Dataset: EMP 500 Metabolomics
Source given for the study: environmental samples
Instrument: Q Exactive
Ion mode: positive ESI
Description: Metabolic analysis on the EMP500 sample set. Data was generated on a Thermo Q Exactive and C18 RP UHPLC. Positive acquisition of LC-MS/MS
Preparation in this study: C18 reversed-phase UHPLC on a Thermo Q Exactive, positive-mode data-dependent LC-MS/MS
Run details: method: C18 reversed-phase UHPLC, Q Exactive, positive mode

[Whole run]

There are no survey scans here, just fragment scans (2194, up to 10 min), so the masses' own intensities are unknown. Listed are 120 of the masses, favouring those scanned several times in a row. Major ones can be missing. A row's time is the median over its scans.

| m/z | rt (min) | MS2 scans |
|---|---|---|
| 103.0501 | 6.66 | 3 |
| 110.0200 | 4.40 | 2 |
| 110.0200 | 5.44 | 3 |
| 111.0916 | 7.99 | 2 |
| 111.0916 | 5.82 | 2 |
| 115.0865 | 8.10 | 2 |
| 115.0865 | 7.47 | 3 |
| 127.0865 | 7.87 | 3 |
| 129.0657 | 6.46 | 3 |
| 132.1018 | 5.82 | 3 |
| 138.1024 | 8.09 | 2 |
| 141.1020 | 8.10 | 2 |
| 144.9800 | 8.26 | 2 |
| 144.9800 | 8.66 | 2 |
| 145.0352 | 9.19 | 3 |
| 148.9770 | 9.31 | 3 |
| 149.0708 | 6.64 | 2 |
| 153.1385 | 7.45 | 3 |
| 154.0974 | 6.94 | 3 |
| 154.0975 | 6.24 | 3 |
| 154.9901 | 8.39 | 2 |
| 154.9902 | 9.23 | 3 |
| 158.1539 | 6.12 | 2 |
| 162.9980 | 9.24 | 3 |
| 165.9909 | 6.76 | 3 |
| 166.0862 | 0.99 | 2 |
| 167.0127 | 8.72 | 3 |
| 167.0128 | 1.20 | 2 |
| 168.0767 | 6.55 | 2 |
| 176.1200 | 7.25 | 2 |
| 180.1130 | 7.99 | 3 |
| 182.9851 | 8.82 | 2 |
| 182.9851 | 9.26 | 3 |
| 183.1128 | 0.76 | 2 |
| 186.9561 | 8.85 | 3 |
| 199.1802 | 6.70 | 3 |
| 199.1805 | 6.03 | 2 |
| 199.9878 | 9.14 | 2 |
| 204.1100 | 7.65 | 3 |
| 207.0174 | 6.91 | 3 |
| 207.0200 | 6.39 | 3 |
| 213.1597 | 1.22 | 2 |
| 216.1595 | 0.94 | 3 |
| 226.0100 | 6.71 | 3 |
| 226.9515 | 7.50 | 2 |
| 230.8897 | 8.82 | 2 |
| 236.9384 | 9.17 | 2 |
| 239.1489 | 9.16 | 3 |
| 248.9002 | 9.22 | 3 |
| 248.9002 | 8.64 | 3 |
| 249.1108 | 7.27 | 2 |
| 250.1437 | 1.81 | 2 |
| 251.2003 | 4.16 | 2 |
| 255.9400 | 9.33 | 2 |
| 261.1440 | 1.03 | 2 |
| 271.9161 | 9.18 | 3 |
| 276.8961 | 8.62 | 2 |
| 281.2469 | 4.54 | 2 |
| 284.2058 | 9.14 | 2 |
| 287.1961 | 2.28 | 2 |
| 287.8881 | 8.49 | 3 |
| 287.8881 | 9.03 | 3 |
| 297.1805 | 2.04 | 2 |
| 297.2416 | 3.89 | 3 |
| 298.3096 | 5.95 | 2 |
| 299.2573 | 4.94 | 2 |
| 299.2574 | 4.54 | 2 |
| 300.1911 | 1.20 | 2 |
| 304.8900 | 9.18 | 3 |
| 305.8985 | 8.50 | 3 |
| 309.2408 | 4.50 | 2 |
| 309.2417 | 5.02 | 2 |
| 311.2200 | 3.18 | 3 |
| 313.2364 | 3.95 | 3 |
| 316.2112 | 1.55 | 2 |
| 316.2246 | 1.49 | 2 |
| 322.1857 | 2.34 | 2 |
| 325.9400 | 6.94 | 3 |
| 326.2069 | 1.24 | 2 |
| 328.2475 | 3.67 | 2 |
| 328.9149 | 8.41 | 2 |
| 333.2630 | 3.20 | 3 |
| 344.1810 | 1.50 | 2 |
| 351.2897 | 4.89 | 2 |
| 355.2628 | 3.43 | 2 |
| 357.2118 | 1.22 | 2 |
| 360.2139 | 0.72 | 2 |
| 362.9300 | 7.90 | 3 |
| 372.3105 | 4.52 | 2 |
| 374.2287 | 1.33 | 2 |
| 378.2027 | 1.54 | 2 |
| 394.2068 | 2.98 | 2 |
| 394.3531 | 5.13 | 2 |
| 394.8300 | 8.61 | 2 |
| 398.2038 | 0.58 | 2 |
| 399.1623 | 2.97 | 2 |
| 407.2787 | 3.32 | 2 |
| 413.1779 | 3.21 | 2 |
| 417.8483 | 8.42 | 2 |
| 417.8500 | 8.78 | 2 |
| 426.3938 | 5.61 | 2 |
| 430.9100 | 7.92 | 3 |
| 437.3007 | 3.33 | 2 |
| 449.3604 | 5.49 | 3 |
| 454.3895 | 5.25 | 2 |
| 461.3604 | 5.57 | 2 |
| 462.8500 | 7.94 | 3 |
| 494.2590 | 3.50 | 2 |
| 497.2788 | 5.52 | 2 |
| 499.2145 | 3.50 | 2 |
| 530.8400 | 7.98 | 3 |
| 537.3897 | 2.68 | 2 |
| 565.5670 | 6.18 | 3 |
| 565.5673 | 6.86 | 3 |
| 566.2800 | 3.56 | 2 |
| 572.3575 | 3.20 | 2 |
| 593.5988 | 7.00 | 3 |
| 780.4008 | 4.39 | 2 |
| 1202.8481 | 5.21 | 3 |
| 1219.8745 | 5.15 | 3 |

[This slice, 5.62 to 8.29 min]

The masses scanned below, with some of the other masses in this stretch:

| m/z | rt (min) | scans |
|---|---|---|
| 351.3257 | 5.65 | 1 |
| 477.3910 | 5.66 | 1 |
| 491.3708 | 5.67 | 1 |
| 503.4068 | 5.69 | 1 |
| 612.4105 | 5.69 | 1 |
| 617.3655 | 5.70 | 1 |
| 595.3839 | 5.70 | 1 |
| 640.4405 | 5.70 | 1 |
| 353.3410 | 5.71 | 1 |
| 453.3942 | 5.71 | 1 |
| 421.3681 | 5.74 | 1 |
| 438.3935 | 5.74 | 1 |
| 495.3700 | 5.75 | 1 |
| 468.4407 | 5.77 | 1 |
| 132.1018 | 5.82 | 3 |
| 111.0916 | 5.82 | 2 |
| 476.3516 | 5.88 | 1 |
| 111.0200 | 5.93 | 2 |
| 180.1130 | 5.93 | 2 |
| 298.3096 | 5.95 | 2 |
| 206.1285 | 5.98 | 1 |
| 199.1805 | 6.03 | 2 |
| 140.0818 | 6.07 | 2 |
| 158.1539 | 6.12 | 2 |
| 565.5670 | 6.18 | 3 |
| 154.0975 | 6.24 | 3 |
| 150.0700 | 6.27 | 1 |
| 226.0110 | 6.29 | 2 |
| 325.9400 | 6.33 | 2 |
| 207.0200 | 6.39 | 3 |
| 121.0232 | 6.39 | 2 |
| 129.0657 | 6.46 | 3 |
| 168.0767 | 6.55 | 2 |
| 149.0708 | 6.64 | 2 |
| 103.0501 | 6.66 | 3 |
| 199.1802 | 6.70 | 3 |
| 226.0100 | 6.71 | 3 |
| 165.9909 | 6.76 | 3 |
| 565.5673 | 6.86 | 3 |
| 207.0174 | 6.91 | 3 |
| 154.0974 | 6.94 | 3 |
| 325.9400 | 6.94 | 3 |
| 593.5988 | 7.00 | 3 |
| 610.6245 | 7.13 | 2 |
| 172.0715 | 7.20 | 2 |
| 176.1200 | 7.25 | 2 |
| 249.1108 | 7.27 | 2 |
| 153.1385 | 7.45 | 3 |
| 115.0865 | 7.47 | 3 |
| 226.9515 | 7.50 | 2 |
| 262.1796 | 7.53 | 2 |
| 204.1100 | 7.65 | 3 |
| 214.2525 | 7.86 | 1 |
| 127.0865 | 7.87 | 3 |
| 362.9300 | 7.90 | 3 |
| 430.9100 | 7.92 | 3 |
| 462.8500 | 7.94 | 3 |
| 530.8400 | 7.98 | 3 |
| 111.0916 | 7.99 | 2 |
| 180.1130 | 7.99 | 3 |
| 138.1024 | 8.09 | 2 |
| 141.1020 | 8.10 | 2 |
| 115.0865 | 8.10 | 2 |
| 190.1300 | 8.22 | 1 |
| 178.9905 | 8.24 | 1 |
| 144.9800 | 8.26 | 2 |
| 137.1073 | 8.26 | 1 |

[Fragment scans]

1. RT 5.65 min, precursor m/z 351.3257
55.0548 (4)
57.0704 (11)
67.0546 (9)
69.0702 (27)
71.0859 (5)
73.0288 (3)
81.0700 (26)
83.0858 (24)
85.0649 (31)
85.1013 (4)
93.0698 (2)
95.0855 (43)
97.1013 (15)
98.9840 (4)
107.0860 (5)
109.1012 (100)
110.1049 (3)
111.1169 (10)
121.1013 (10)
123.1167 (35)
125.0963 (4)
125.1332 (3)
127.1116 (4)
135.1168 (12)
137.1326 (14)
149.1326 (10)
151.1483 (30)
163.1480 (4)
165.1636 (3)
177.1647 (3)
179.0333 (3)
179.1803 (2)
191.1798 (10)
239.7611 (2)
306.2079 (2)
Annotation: Likely formula C23H42O2 ([M+H]+, ion C23H43O2+).
Peak formulas, by exact mass: 57.0704 C4H9+; 67.0546 C5H7+; 69.0702 C5H9+; 71.0859 C5H11+; 81.0700 C6H9+; 83.0858 C6H11+; 85.0649 C5H9O+; 85.1013 C6H13+; 95.0855 C7H11+; 97.1013 C7H13+; 107.0860 C8H11+; 109.1012 C8H13+; 111.1169 C8H15+; 121.1013 C9H13+; 123.1167 C9H15+; 135.1168 C10H15+; 137.1326 C10H17+; 149.1326 C11H17+; 151.1483 C11H19+; 191.1798 C14H23+ loss of C9H20O2

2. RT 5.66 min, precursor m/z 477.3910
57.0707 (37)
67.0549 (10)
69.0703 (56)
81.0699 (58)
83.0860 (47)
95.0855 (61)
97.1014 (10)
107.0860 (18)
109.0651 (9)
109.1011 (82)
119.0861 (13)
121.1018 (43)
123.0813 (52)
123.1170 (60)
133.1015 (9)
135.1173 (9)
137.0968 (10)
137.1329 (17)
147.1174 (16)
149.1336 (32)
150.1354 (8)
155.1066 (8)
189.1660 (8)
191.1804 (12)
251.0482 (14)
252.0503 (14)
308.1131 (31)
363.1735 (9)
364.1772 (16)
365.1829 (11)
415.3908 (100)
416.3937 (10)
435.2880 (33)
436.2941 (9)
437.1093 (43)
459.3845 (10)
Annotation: Fragments with one fitting formula: 147.1174 C11H15+, 137.1329 C10H17+, 137.0968 C9H13O+, 135.1173 C10H15+, 133.1015 C10H13+, 123.1170 C9H15+, 123.0813 C8H11O+, 121.1018 C9H13+, 119.0861 C9H11+, 109.1011 C8H13+, 109.0651 C7H9O+, 107.0860 C8H11+, 97.1014 C7H13+, 95.0855 C7H11+, 83.0860 C6H11+, 81.0699 C6H9+, 69.0703 C5H9+, 67.0549 C5H7+, 57.0707 C4H9+. Tentative formulas, best first: C28H54NaO4+, score 0.08.

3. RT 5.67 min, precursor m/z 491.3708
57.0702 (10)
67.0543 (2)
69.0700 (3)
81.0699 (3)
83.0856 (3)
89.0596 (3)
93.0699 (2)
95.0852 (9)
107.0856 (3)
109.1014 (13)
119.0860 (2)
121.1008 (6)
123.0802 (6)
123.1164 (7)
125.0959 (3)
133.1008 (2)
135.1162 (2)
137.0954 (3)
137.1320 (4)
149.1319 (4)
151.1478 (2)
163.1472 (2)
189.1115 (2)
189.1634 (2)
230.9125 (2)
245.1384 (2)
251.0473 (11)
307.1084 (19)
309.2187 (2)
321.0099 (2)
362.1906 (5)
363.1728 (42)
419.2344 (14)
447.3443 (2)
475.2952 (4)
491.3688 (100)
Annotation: Fragments with one fitting formula: 149.1319 C11H17+, 137.1320 C10H17+, 133.1008 C10H13+, 123.1164 C9H15+, 121.1008 C9H13+, 119.0860 C9H11+, 109.1014 C8H13+, 107.0856 C8H11+, 95.0852 C7H11+, 93.0699 C7H9+, 89.0596 C4H9O2+, 83.0856 C6H11+, 81.0699 C6H9+, 69.0700 C5H9+, 67.0543 C5H7+, 57.0702 C4H9+.

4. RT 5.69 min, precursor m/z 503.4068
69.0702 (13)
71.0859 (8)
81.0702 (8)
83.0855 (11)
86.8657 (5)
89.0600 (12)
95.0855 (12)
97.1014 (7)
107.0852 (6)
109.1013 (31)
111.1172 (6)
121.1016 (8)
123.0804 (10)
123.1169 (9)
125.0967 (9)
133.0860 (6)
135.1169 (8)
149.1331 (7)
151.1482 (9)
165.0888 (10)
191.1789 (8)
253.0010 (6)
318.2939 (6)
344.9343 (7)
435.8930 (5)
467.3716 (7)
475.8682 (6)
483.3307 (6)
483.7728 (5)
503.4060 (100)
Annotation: Fragments with one fitting formula: 151.1482 C11H19+, 149.1331 C11H17+, 135.1169 C10H15+, 125.0967 C8H13O+, 123.1169 C9H15+, 121.1016 C9H13+, 111.1172 C8H15+, 109.1013 C8H13+, 107.0852 C8H11+, 97.1014 C7H13+, 95.0855 C7H11+, 89.0600 C4H9O2+, 83.0855 C6H11+, 81.0702 C6H9+, 71.0859 C5H11+, 69.0702 C5H9+. Often a marker: 89.0600 (polyethylene glycol unit); isomers are possible.

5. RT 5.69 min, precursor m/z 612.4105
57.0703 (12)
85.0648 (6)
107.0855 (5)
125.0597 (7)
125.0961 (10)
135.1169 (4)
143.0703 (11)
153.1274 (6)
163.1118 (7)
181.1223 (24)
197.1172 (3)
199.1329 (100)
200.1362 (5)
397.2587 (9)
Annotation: Likely formula C33H54O9 ([M+NH4]+, ion C33H58NO9+). Class: Macrolides and analogues.
Structure candidates for C33H54O9 [M+NH4]+, most likely first: CCC1CC2CCC(O2)C(C)C(=O)OC(CC)CC2CCC(O2)C(C)C(=O)OC(CC)CC2CCC(O2)C(C)C(=O)O1 (in silico) 0.16; not listed 0.84
Peak formulas, by exact mass: 57.0703 C4H9+; 85.0648 C5H9O+; 107.0855 C8H11+; 125.0597 C7H9O2+; 125.0961 C8H13O+; 135.1169 C10H15+; 143.0703 C7H11O3+; 153.1274 C10H17O+; 163.1118 C11H15O+; 181.1223 C11H17O2+; 199.1329 C11H19O3+; 397.2587 C22H37O6+

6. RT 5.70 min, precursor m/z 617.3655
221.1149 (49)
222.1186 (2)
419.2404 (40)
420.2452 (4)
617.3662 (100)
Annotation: Appears at about the same time as scan 5, and the two masses fit one molecule, C33H54O9, as [M+NH4]+ there and [M+Na]+ here. That would make the ion C33H54NaO9+.
Peak formulas, by exact mass: 221.1149 C11H18NaO3+; 617.3662 C33H54NaO9+ (precursor)

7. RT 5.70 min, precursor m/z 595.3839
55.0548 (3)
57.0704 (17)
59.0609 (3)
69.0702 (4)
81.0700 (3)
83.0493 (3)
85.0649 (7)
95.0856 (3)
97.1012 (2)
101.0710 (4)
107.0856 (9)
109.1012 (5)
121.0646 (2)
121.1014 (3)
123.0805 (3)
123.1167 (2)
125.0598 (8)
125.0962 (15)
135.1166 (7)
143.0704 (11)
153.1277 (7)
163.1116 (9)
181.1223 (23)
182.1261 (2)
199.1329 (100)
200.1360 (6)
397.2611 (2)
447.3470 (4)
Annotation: Comes out with scan 5, and together they fit one molecule, C33H54O9, as [M+NH4]+ there and [M+H]+ here. That would make the ion C33H55O9+.
Structure candidates for C33H54O9 [M+H]+, most likely first: CCC1CC2CCC(O2)C(C)C(=O)OC(CC)CC2CCC(O2)C(C)C(=O)OC(CC)CC2CCC(O2)C(C)C(=O)O1 (in silico) 0.16; not listed 0.84
Peak formulas, by exact mass: 57.0704 C4H9+; 85.0649 C5H9O+; 107.0856 C8H11+; 109.1012 C8H13+; 125.0598 C7H9O2+; 125.0962 C8H13O+; 135.1166 C10H15+; 143.0704 C7H11O3+; 153.1277 C10H17O+; 163.1116 C11H15O+; 181.1223 C11H17O2+; 199.1329 C11H19O3+

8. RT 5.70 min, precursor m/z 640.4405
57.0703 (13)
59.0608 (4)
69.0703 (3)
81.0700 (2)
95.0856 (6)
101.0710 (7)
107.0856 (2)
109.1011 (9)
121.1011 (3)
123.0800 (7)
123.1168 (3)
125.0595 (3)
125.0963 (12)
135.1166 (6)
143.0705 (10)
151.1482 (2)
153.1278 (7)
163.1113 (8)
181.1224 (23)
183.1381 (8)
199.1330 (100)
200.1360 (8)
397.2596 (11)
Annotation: Likely formula C35H58O9 ([M+NH4]+, ion C35H62NO9+).
Peak formulas, by exact mass: 57.0703 C4H9+; 95.0856 C7H11+; 109.1011 C8H13+; 123.0800 C8H11O+; 125.0963 C8H13O+; 135.1166 C10H15+; 143.0705 C7H11O3+; 153.1278 C10H17O+; 163.1113 C11H15O+; 181.1224 C11H17O2+; 183.1381 C11H19O2+; 199.1330 C11H19O3+; 397.2596 C22H37O6+

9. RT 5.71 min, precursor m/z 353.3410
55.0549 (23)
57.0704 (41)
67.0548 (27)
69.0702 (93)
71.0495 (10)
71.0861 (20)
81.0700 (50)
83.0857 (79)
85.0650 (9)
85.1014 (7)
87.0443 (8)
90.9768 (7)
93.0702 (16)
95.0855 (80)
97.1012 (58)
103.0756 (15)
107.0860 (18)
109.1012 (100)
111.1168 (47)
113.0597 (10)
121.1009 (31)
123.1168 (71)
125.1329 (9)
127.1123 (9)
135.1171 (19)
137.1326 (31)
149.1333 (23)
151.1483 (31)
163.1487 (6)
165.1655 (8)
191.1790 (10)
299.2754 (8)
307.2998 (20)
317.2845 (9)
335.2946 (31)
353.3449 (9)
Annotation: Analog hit: FA 22:1 | [M+H]+ | delta +14.0157 | +CH2. Ion C23H45O2+, neutral C23H44O2. Reads as one more CH2 (methylated form or homolog). The scaffold is a hypothesis.
Peak formulas, by exact mass: 55.0549 C4H7+; 57.0704 C4H9+; 67.0548 C5H7+; 69.0702 C5H9+; 71.0495 C4H7O+; 71.0861 C5H11+; 81.0700 C6H9+; 83.0857 C6H11+; 85.0650 C5H9O+; 85.1014 C6H13+; 93.0702 C7H9+; 95.0855 C7H11+; 97.1012 C7H13+; 107.0860 C8H11+; 109.1012 C8H13+; 111.1168 C8H15+; 121.1009 C9H13+; 123.1168 C9H15+; 125.1329 C9H17+; 127.1123 C8H15O+; 135.1171 C10H15+; 137.1326 C10H17+; 149.1333 C11H17+; 151.1483 C11H19+; 163.1487 C12H19+; 191.1790 C14H23+; 353.3449 C23H45O2+ (precursor)

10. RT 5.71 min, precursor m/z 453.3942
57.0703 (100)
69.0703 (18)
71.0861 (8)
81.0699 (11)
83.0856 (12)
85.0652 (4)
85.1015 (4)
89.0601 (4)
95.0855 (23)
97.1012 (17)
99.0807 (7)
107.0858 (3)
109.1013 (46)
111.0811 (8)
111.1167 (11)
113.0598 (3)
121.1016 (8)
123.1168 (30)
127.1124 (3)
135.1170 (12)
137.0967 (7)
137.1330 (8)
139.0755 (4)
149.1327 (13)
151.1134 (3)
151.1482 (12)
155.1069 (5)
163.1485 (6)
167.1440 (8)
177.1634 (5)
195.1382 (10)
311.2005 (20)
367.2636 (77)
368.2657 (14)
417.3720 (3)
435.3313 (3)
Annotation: Ion formula probably C28H53O4+.
Peak formulas, by exact mass: 57.0703 C4H9+; 69.0703 C5H9+; 71.0861 C5H11+; 81.0699 C6H9+; 83.0856 C6H11+; 95.0855 C7H11+; 97.1012 C7H13+; 99.0807 C6H11O+; 109.1013 C8H13+; 111.0811 C7H11O+; 111.1167 C8H15+; 121.1016 C9H13+; 123.1168 C9H15+; 135.1170 C10H15+; 137.0967 C9H13O+; 137.1330 C10H17+; 149.1327 C11H17+; 151.1482 C11H19+; 155.1069 C9H15O2+; 163.1485 C12H19+; 167.1440 C11H19O+; 177.1634 C13H21+; 195.1382 C12H19O2+

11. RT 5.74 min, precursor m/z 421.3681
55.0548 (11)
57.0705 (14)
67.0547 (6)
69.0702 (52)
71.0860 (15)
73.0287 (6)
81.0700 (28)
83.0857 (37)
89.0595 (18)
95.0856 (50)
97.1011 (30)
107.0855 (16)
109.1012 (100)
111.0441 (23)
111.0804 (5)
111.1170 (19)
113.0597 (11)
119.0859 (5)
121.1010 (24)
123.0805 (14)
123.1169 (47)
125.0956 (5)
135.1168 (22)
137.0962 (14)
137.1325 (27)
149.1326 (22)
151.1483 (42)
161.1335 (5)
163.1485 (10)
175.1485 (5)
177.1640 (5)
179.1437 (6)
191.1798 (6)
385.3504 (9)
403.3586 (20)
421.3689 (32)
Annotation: The ion is C27H49O3+.
Peak formulas, by exact mass: 55.0548 C4H7+; 57.0705 C4H9+; 67.0547 C5H7+; 69.0702 C5H9+; 71.0860 C5H11+; 73.0287 C3H5O2+; 81.0700 C6H9+; 83.0857 C6H11+; 95.0856 C7H11+; 97.1011 C7H13+; 107.0855 C8H11+; 109.1012 C8H13+; 111.0441 C6H7O2+; 111.0804 C7H11O+; 111.1170 C8H15+; 113.0597 C6H9O2+; 119.0859 C9H11+; 121.1010 C9H13+; 123.0805 C8H11O+; 123.1169 C9H15+; 125.0956 C8H13O+; 135.1168 C10H15+; 137.0962 C9H13O+; 137.1325 C10H17+; 149.1326 C11H17+; 151.1483 C11H19+; 161.1335 C12H17+; 163.1485 C12H19+; 175.1485 C13H19+; 177.1640 C13H21+; 179.1437 C12H19O+; 191.1798 C14H23+; 403.3586 C27H47O2+ loss of H2O; 421.3689 C27H49O3+ (precursor)

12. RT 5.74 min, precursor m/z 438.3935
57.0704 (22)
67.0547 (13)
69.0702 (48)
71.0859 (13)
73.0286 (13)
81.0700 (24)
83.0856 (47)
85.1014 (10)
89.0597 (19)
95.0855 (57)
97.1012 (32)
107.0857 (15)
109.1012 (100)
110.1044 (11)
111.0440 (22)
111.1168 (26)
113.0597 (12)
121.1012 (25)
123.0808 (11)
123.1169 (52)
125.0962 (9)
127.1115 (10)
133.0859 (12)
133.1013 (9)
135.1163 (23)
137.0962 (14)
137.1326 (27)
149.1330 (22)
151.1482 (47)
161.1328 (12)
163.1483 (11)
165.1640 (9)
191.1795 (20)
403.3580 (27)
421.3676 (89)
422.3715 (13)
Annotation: Likely formula C27H48O3 ([M+NH4]+, ion C27H52NO3+).
Peak formulas, by exact mass: 57.0704 C4H9+; 67.0547 C5H7+; 69.0702 C5H9+; 71.0859 C5H11+; 73.0286 C3H5O2+; 81.0700 C6H9+; 83.0856 C6H11+; 85.1014 C6H13+; 95.0855 C7H11+; 97.1012 C7H13+; 107.0857 C8H11+; 109.1012 C8H13+; 111.0440 C6H7O2+; 111.1168 C8H15+; 113.0597 C6H9O2+; 121.1012 C9H13+; 123.0808 C8H11O+; 123.1169 C9H15+; 125.0962 C8H13O+; 127.1115 C8H15O+; 133.1013 C10H13+; 135.1163 C10H15+; 137.0962 C9H13O+; 137.1326 C10H17+; 149.1330 C11H17+; 151.1482 C11H19+; 161.1328 C12H17+; 163.1483 C12H19+; 165.1640 C12H21+; 191.1795 C14H23+; 403.3580 C27H47O2+ loss of H2O + NH3; 421.3676 C27H49O3+ loss of NH3

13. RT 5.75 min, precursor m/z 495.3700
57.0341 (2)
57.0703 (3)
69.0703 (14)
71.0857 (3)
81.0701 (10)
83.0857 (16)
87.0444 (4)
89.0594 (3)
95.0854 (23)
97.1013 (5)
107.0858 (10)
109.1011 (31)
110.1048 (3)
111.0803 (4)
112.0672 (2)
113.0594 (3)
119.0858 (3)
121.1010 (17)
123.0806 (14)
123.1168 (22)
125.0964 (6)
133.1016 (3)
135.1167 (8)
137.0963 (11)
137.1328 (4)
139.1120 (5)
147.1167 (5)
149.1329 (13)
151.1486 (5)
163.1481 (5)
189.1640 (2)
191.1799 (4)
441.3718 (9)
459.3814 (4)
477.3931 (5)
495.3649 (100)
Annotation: Fragments with one fitting formula: 163.1481 C12H19+, 151.1486 C11H19+, 149.1329 C11H17+, 147.1167 C11H15+, 139.1120 C9H15O+, 137.1328 C10H17+, 137.0963 C9H13O+, 135.1167 C10H15+, 133.1016 C10H13+, 125.0964 C8H13O+, 123.1168 C9H15+, 121.1010 C9H13+, 119.0858 C9H11+, 109.1011 C8H13+, 107.0858 C8H11+, 97.1013 C7H13+, 95.0854 C7H11+, 89.0594 C4H9O2+, 87.0444 C4H7O2+, 83.0857 C6H11+, 81.0701 C6H9+, 71.0857 C5H11+, 69.0703 C5H9+, 57.0703 C4H9+, 57.0341 C3H5O+. Tentative formulas, best first: C29H51O6+, score 0.25. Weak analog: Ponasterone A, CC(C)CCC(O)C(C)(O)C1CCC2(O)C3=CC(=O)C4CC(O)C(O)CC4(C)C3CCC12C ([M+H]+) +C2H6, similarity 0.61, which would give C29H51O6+.

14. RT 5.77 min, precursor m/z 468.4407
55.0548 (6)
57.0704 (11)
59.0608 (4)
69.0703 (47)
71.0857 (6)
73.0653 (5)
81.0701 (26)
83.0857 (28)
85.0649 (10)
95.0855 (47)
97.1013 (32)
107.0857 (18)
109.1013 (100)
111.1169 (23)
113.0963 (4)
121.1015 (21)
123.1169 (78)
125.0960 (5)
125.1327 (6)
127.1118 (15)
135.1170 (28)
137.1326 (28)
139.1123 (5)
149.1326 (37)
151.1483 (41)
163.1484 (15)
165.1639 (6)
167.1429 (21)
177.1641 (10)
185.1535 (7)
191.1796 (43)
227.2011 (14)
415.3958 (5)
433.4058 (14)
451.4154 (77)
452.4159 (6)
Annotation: The ion is C29H58NO3+.
Peak formulas, by exact mass: 55.0548 C4H7+; 57.0704 C4H9+; 69.0703 C5H9+; 71.0857 C5H11+; 73.0653 C4H9O+; 81.0701 C6H9+; 83.0857 C6H11+; 85.0649 C5H9O+; 95.0855 C7H11+; 97.1013 C7H13+; 107.0857 C8H11+; 109.1013 C8H13+; 111.1169 C8H15+; 113.0963 C7H13O+; 121.1015 C9H13+; 123.1169 C9H15+; 125.0960 C8H13O+; 125.1327 C9H17+; 127.1118 C8H15O+; 135.1170 C10H15+; 137.1326 C10H17+; 139.1123 C9H15O+; 149.1326 C11H17+; 151.1483 C11H19+; 163.1484 C12H19+; 165.1639 C12H21+; 167.1429 C11H19O+; 177.1641 C13H21+; 185.1535 C11H21O2+; 191.1796 C14H23+; 227.2011 C14H27O2+; 415.3958 C29H51O+ loss of 2 H2O + NH3; 433.4058 C29H53O2+ loss of H2O + NH3; 451.4154 C29H55O3+ loss of NH3

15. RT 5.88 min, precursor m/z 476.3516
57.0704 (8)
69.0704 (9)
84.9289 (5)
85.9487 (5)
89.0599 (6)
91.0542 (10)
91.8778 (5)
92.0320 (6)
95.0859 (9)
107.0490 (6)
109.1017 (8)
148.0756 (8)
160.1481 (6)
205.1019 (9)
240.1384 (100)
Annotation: Tentative formulas, best first: C32H46NO2+, score 0.79. Under C32H46NO2+: assigned ions: 240.1384 C16H18NO+, 205.1019 C16H13+, 148.0756 C9H10NO+, 109.1017 C8H13+, 107.0490 C7H7O+, 95.0859 C7H11+, 91.0542 C7H7+, 69.0704 C5H9+, 57.0704 C4H9+.

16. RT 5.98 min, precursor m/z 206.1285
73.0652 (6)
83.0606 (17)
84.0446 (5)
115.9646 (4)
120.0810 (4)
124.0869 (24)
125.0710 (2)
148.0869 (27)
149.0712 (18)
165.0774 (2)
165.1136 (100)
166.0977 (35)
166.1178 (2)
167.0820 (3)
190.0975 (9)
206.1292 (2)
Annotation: Fragments with one fitting formula: 84.0446 C4H6NO+, 83.0606 C4H7N2+, 73.0652 C4H9O+.

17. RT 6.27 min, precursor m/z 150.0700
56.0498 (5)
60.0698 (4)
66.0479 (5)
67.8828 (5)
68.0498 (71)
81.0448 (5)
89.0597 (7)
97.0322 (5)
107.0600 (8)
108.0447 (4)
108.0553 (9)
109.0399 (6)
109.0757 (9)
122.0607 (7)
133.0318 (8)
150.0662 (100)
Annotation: Fragments with one fitting formula: 89.0597 C4H9O2+, 56.0498 C3H6N+.

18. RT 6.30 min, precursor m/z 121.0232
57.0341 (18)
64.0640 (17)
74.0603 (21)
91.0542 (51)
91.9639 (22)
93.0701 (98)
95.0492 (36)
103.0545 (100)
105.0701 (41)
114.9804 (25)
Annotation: No annotation.

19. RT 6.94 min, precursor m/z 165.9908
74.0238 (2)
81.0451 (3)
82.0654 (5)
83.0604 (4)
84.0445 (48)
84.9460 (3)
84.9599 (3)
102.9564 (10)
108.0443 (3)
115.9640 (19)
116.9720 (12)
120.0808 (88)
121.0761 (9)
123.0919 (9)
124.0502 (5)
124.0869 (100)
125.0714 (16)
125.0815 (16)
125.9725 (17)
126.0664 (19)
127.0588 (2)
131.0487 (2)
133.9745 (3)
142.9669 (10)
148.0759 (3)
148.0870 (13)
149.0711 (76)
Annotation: No confident match or formula.

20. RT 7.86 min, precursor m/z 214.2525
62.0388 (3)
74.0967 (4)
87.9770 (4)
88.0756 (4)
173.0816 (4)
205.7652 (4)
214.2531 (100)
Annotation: Likely formula C14H31N ([M+H]+, ion C14H32N+).

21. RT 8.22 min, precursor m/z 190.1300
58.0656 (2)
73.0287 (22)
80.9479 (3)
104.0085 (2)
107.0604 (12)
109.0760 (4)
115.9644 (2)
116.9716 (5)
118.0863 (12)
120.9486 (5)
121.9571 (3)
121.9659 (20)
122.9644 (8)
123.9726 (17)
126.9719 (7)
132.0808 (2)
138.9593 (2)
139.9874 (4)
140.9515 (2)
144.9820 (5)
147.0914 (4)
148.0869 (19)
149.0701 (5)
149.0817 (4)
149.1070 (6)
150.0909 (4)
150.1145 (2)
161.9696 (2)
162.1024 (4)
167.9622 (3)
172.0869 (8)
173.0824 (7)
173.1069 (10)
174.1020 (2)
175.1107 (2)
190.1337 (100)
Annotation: Fragments with one fitting formula: 118.0863 C5H12NO2+, 109.0760 C6H9N2+, 58.0656 C3H8N+.

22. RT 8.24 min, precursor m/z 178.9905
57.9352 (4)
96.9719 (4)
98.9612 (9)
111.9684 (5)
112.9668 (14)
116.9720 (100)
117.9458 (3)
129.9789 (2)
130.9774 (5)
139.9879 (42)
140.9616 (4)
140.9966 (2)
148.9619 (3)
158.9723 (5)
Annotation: Reads as inorganic or metal-containing ion.

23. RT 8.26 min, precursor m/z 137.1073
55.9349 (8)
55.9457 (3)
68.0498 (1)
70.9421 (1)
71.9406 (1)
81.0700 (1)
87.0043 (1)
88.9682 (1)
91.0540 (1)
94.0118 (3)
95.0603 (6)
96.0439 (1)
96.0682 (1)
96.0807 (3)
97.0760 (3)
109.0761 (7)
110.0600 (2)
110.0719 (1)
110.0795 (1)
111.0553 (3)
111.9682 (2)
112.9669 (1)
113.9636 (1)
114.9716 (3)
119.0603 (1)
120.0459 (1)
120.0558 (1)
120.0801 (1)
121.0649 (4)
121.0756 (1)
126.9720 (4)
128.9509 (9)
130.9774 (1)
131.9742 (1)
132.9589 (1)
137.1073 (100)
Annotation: Ion formula probably C8H13N2+.

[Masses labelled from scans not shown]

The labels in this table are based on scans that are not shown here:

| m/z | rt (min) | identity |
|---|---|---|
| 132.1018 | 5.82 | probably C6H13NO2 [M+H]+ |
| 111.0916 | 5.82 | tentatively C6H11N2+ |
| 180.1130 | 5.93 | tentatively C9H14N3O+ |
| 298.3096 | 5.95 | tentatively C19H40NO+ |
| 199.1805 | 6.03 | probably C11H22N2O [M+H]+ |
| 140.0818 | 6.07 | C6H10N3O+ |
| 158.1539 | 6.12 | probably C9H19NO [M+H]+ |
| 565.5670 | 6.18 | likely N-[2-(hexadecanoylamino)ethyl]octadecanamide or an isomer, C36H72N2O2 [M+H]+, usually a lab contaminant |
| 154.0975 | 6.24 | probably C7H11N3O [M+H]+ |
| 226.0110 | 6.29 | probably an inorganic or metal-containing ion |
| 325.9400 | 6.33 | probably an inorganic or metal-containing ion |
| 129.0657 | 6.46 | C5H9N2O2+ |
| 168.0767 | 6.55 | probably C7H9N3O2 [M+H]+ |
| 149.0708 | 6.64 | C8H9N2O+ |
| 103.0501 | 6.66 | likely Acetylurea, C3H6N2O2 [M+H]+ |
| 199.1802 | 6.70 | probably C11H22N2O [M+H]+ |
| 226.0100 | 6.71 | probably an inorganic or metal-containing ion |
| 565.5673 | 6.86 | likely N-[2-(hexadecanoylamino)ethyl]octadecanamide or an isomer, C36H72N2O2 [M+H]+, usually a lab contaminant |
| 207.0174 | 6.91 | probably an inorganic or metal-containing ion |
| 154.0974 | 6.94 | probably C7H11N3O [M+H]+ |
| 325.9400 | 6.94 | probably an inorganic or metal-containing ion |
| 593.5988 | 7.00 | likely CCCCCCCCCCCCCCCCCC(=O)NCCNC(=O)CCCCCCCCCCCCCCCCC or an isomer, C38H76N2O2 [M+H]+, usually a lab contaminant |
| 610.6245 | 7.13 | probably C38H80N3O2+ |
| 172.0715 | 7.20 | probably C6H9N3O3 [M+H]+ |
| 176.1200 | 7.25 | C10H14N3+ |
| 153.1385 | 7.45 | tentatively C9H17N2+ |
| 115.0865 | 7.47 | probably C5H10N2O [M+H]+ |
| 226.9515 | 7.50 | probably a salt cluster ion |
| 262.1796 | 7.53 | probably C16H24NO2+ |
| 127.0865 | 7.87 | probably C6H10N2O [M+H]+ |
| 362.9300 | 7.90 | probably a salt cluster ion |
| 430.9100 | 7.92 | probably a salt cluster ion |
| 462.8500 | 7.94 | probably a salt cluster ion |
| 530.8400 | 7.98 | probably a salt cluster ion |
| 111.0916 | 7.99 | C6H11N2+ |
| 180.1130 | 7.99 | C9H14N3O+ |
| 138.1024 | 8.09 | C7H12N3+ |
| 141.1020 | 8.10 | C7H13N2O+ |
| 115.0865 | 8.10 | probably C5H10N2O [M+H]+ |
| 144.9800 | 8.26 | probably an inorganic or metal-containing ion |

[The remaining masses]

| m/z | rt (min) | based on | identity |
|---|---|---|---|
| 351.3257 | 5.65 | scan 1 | probably C23H42O2 [M+H]+ |
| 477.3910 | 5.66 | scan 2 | unassigned |
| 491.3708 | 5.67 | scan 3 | unassigned |
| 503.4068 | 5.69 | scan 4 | unassigned |
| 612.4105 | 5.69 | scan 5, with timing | probably [M+NH4]+ of the molecule that gives 595.3839 (C33H54O9) |
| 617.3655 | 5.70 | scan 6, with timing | probably [M+Na]+ of the molecule that gives 595.3839 (C33H54O9) |
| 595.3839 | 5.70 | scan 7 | probably C33H54O9 [M+H]+ |
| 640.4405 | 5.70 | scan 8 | probably C35H58O9 [M+NH4]+ |
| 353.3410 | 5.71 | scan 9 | probably C23H44O2 [M+H]+ |
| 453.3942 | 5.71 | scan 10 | tentatively C28H53O4+ |
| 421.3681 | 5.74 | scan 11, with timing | probably [M+H]+ of the molecule that gives 438.3935 (C27H48O3) |
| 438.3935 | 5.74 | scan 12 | probably C27H48O3 [M+NH4]+ |
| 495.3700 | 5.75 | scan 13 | unassigned |
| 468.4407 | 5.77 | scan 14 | C29H58NO3+ |
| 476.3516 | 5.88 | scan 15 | unassigned |
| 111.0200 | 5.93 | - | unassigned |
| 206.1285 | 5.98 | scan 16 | unassigned |
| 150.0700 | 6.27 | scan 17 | unassigned |
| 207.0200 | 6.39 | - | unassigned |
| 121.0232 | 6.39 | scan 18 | unassigned |
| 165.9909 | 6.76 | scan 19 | unassigned |
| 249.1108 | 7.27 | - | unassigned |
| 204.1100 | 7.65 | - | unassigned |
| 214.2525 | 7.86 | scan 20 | probably C14H31N [M+H]+ |
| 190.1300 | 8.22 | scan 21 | unassigned |
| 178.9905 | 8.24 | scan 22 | probably an inorganic or metal-containing ion |
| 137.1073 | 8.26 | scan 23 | tentatively C8H13N2+ |

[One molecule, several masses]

- At 5.70 min, 3 masses probably come from one molecule, C33H54O9: 595.3839 [M+H]+, 617.3655 [M+Na]+ and 612.4105 [M+NH4]+.
- At 5.74 min, 2 masses probably come from one molecule, C27H48O3: 438.3935 [M+NH4]+ and 421.3681 [M+H]+.